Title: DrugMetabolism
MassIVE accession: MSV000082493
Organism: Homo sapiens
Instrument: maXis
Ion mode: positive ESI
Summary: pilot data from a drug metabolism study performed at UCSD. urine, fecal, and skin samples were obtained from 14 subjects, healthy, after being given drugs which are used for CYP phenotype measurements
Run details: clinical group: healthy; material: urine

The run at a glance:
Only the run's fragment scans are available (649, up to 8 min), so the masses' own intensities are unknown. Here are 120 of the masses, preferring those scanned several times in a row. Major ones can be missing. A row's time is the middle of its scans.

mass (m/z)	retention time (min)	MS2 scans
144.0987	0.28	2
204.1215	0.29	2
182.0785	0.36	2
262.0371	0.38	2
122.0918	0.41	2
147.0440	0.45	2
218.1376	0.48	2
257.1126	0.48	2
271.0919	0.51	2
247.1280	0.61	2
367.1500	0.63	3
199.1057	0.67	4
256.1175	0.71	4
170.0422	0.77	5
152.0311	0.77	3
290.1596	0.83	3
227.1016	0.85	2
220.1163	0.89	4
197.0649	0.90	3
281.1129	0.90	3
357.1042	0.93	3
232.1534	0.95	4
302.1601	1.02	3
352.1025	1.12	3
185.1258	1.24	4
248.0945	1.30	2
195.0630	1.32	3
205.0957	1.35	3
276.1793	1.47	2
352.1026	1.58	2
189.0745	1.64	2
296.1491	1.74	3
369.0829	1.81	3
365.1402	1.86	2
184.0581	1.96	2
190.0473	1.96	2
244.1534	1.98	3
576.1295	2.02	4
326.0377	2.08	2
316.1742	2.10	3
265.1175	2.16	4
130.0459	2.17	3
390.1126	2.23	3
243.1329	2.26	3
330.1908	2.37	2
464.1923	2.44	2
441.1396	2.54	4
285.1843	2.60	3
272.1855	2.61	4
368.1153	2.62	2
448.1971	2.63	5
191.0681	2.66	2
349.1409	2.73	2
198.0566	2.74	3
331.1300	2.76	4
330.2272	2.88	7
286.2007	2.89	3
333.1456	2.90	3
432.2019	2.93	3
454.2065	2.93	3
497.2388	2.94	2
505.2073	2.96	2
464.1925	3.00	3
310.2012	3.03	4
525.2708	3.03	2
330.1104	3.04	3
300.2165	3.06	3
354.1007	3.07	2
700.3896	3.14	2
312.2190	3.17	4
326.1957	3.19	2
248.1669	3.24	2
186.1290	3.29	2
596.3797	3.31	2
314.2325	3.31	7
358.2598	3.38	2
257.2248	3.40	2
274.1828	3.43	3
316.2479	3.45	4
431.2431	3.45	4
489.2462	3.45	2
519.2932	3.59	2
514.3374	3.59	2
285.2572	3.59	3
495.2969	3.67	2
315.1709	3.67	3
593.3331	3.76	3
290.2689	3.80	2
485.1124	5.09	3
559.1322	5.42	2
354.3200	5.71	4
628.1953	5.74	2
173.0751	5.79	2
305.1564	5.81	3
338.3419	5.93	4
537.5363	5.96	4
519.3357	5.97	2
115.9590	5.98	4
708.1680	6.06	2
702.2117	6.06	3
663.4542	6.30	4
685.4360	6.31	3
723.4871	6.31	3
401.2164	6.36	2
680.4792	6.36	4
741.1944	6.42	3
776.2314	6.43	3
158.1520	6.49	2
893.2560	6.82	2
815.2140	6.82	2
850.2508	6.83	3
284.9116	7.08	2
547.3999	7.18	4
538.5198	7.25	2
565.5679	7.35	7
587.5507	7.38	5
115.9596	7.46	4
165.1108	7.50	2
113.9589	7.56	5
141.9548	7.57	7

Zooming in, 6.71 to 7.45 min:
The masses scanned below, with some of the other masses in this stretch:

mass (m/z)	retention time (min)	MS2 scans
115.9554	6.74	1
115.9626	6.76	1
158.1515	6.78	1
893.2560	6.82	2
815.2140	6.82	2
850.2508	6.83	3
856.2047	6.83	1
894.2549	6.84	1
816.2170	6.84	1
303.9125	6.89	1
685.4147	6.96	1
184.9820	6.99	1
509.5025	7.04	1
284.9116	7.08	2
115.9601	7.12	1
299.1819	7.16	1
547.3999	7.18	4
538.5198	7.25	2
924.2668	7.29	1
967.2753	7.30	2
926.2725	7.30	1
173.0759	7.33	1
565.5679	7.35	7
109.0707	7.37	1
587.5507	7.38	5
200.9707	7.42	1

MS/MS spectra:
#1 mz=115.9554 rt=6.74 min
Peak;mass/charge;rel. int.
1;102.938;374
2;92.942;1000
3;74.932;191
Reads as inorganic or metal-containing ion. Estimated probability 0.80.

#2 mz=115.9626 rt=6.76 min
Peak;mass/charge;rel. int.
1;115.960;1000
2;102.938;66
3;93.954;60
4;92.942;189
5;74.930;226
Reads as inorganic or metal-containing ion. A better scan would help confirm this. Estimated probability 0.78.

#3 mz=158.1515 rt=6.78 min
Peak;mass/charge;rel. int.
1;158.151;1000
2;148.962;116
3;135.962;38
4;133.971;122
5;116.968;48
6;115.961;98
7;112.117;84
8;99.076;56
Reads as inorganic or metal-containing ion. A better scan would help confirm this. Estimated probability 0.69.

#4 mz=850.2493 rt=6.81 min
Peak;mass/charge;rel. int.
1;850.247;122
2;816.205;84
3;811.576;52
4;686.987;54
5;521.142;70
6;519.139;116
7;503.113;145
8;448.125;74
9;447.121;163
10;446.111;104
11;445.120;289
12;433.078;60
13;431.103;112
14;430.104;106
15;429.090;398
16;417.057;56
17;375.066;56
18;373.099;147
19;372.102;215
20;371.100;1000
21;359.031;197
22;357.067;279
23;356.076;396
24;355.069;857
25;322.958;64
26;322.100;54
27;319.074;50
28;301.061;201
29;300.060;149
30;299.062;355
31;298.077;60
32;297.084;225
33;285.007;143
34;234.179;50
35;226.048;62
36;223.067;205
Reads as siloxane background ion. Estimated probability 0.95.

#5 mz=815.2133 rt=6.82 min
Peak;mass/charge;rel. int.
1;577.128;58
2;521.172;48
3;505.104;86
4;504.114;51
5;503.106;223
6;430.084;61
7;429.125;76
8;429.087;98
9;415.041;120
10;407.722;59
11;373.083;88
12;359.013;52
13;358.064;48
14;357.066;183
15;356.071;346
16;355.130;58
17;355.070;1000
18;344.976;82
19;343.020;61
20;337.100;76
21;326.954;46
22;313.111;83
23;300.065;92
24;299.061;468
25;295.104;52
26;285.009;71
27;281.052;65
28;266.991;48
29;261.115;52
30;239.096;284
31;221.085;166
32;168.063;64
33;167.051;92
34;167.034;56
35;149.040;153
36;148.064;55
Reads as siloxane background ion. Estimated probability 0.95.

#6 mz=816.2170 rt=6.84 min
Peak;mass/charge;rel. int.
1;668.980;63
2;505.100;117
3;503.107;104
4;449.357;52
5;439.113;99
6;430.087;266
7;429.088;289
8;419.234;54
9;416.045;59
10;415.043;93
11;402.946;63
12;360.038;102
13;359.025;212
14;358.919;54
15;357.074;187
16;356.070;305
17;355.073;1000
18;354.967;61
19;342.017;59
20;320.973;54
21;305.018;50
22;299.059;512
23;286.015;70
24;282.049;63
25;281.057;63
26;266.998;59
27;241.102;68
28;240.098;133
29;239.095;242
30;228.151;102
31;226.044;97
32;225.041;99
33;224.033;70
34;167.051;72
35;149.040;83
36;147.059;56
Reads as siloxane background ion. Estimated probability 0.95.

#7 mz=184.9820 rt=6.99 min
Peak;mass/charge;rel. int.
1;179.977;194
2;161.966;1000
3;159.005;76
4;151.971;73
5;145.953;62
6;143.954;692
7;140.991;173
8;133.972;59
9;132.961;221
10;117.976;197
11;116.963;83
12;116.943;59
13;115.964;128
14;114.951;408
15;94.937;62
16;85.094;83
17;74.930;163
Reads as inorganic or metal-containing ion. Estimated probability 0.80.

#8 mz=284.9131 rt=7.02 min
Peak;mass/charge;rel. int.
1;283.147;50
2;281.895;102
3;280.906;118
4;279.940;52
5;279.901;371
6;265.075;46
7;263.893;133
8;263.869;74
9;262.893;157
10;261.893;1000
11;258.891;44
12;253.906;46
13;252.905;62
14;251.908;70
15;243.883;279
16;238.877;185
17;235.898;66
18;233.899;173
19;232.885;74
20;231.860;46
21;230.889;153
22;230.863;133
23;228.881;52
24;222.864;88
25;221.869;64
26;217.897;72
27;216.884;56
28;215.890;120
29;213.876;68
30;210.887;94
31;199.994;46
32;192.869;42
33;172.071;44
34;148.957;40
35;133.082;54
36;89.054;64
Reads as inorganic or metal-containing ion. A better scan would help confirm this. Estimated probability 0.78.

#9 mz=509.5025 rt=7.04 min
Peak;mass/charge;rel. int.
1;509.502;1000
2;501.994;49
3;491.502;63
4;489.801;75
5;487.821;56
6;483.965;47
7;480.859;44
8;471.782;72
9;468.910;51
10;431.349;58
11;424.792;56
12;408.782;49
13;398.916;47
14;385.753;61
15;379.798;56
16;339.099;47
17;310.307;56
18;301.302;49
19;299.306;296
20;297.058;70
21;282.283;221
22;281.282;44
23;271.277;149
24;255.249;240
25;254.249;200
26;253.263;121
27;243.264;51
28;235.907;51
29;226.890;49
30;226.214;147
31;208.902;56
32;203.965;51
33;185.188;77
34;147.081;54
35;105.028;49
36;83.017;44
Ion formula C32H65N2O2+; adduct and structure open. A better scan would help confirm this.

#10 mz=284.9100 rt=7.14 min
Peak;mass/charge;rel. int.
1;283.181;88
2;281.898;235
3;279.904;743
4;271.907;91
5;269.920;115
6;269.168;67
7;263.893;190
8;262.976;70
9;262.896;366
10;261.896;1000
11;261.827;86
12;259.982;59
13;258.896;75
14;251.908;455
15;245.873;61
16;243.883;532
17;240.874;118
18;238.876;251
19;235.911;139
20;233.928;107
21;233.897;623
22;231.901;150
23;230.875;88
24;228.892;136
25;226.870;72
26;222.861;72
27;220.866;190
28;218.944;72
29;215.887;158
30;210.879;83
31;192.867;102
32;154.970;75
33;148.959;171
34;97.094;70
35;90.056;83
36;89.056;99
Reads as inorganic or metal-containing ion. A better scan would help confirm this. Estimated probability 0.69.

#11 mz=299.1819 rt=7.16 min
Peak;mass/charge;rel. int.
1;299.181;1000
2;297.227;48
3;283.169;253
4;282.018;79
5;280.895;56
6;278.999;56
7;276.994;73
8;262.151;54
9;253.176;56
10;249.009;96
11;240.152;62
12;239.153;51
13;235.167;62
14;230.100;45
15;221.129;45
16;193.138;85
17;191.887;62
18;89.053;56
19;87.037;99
Neutral losses: CH2O2 to 253.176, CH2O2 + H2O to 235.167.

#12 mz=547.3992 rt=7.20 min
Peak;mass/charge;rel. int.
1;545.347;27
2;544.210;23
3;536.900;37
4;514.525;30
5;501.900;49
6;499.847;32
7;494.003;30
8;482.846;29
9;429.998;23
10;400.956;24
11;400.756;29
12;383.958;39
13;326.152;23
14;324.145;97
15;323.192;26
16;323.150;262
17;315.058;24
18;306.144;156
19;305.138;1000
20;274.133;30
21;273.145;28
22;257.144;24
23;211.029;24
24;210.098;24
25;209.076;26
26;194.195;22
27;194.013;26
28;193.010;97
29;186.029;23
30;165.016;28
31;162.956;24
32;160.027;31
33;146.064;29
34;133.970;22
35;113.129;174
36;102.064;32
C33H55O6+; most likely C33H54O6 as [M+H]+. No structure assigned. Estimated probability 0.92.
Fragment ions: 193.010 = C9H5O5+; 305.138 = C17H21O5+; 323.150 = C17H23O6+

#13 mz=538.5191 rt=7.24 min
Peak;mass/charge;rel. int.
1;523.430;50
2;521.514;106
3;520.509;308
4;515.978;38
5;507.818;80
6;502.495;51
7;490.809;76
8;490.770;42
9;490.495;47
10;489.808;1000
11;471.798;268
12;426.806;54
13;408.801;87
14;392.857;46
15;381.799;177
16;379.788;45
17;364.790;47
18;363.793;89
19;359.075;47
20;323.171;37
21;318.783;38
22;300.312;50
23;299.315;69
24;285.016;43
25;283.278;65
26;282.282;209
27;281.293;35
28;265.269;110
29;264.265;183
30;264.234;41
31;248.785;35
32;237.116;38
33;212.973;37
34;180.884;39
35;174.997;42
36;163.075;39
Best ion formula, uncertain: C34H68NO3+. Some main peaks are unassigned, so the spectrum may be mixed.

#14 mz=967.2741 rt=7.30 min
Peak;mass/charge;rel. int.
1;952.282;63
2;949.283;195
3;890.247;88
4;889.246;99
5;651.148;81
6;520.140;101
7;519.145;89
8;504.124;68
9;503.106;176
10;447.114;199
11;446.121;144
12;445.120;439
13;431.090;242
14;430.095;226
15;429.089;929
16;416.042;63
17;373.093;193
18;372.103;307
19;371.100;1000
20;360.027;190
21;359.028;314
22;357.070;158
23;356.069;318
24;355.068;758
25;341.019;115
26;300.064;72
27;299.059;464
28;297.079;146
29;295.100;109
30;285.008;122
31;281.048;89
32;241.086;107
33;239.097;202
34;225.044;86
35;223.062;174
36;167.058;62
Reads as siloxane background ion. Estimated probability 0.95.

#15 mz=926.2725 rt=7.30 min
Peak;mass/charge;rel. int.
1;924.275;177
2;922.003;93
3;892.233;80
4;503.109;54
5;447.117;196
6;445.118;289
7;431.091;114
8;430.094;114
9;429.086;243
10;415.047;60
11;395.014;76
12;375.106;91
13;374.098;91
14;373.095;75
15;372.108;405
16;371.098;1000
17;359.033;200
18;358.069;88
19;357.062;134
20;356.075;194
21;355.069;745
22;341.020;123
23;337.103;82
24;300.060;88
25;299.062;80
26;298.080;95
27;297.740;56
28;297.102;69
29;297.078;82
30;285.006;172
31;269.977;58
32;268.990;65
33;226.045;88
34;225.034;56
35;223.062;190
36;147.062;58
Reads as siloxane background ion. Estimated probability 0.95.

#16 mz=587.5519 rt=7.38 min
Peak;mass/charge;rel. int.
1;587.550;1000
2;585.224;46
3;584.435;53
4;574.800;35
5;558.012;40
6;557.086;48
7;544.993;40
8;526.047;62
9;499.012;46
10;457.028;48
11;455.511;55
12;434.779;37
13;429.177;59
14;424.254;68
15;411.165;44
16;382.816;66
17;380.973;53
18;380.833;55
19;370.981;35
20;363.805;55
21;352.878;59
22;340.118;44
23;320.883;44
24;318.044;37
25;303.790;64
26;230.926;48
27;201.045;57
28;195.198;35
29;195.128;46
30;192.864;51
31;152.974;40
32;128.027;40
Ion formula C36H72N2NaO2+; adduct and structure open. This ion alone may not settle the call.

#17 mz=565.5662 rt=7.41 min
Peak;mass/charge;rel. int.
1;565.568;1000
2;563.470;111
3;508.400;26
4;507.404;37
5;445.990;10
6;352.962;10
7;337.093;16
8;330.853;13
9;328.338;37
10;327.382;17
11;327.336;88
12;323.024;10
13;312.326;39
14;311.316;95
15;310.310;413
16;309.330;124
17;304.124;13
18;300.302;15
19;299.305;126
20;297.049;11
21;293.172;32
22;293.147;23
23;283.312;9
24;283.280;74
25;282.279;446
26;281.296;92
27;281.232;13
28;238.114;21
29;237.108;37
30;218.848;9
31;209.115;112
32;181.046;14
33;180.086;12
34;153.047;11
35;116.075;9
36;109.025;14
Likely N-[2-(hexadecanoylamino)ethyl]octadecanamide, CCCCCCCCCCCCCCCCCC(=O)NCCNC(=O)CCCCCCCCCCCCCCC or a close isomer (C36H72N2O2, [M+H]+). Estimated probability 0.71.
Fragment ions: 281.296 = C18H37N2+; 282.279 = C18H36NO+; 299.305 = C18H39N2O+; 310.310 = C20H40NO+; 312.326 = C20H42NO+; 327.336 = C20H43N2O+; 565.568 = C36H73N2O2+ precursor

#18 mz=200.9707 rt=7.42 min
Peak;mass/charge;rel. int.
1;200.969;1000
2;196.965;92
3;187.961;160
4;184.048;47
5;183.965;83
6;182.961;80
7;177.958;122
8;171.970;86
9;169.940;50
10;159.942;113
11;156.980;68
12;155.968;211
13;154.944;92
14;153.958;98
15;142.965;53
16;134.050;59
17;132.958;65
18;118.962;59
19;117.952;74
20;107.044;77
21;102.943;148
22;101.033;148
Reads as inorganic or metal-containing ion. A better scan would help confirm this. Estimated probability 0.78.

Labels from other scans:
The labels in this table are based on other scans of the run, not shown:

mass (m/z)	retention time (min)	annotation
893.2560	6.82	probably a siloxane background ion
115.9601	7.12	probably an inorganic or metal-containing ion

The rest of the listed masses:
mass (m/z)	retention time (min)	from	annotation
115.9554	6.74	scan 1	probably an inorganic or metal-containing ion
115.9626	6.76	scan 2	probably an inorganic or metal-containing ion
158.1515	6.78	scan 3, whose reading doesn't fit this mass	unassigned
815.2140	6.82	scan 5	probably a siloxane background ion
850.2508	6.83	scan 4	probably a siloxane background ion
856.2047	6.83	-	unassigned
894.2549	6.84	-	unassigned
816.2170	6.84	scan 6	probably a siloxane background ion
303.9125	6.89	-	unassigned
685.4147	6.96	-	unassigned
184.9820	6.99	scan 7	probably an inorganic or metal-containing ion
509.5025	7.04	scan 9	probably C32H65N2O2+
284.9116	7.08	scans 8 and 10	probably an inorganic or metal-containing ion
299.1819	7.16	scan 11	unassigned
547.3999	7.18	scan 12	probably C33H54O6 [M+H]+
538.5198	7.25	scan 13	tentatively C34H68NO3+ (the spectrum may be mixed)
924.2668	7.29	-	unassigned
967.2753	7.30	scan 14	probably a siloxane background ion
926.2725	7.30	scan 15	probably a siloxane background ion
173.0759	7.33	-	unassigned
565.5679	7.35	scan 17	likely N-[2-(hexadecanoylamino)ethyl]octadecanamide or an isomer, C36H72N2O2 [M+H]+, usually a lab contaminant
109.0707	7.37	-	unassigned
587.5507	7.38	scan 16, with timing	probably [M+Na]+ of the molecule that gives 565.5679 (likely N-[2-(hexadecanoylamino)ethyl]octadecanamide or an isomer), usually a lab contaminant
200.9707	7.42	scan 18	probably an inorganic or metal-containing ion

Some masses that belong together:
- At 7.35 min, 2 masses probably come from one molecule, likely N-[2-(hexadecanoylamino)ethyl]octadecanamide or an isomer (C36H72N2O2), usually a lab contaminant: 565.5679 [M+H]+ and 587.5507 [M+Na]+.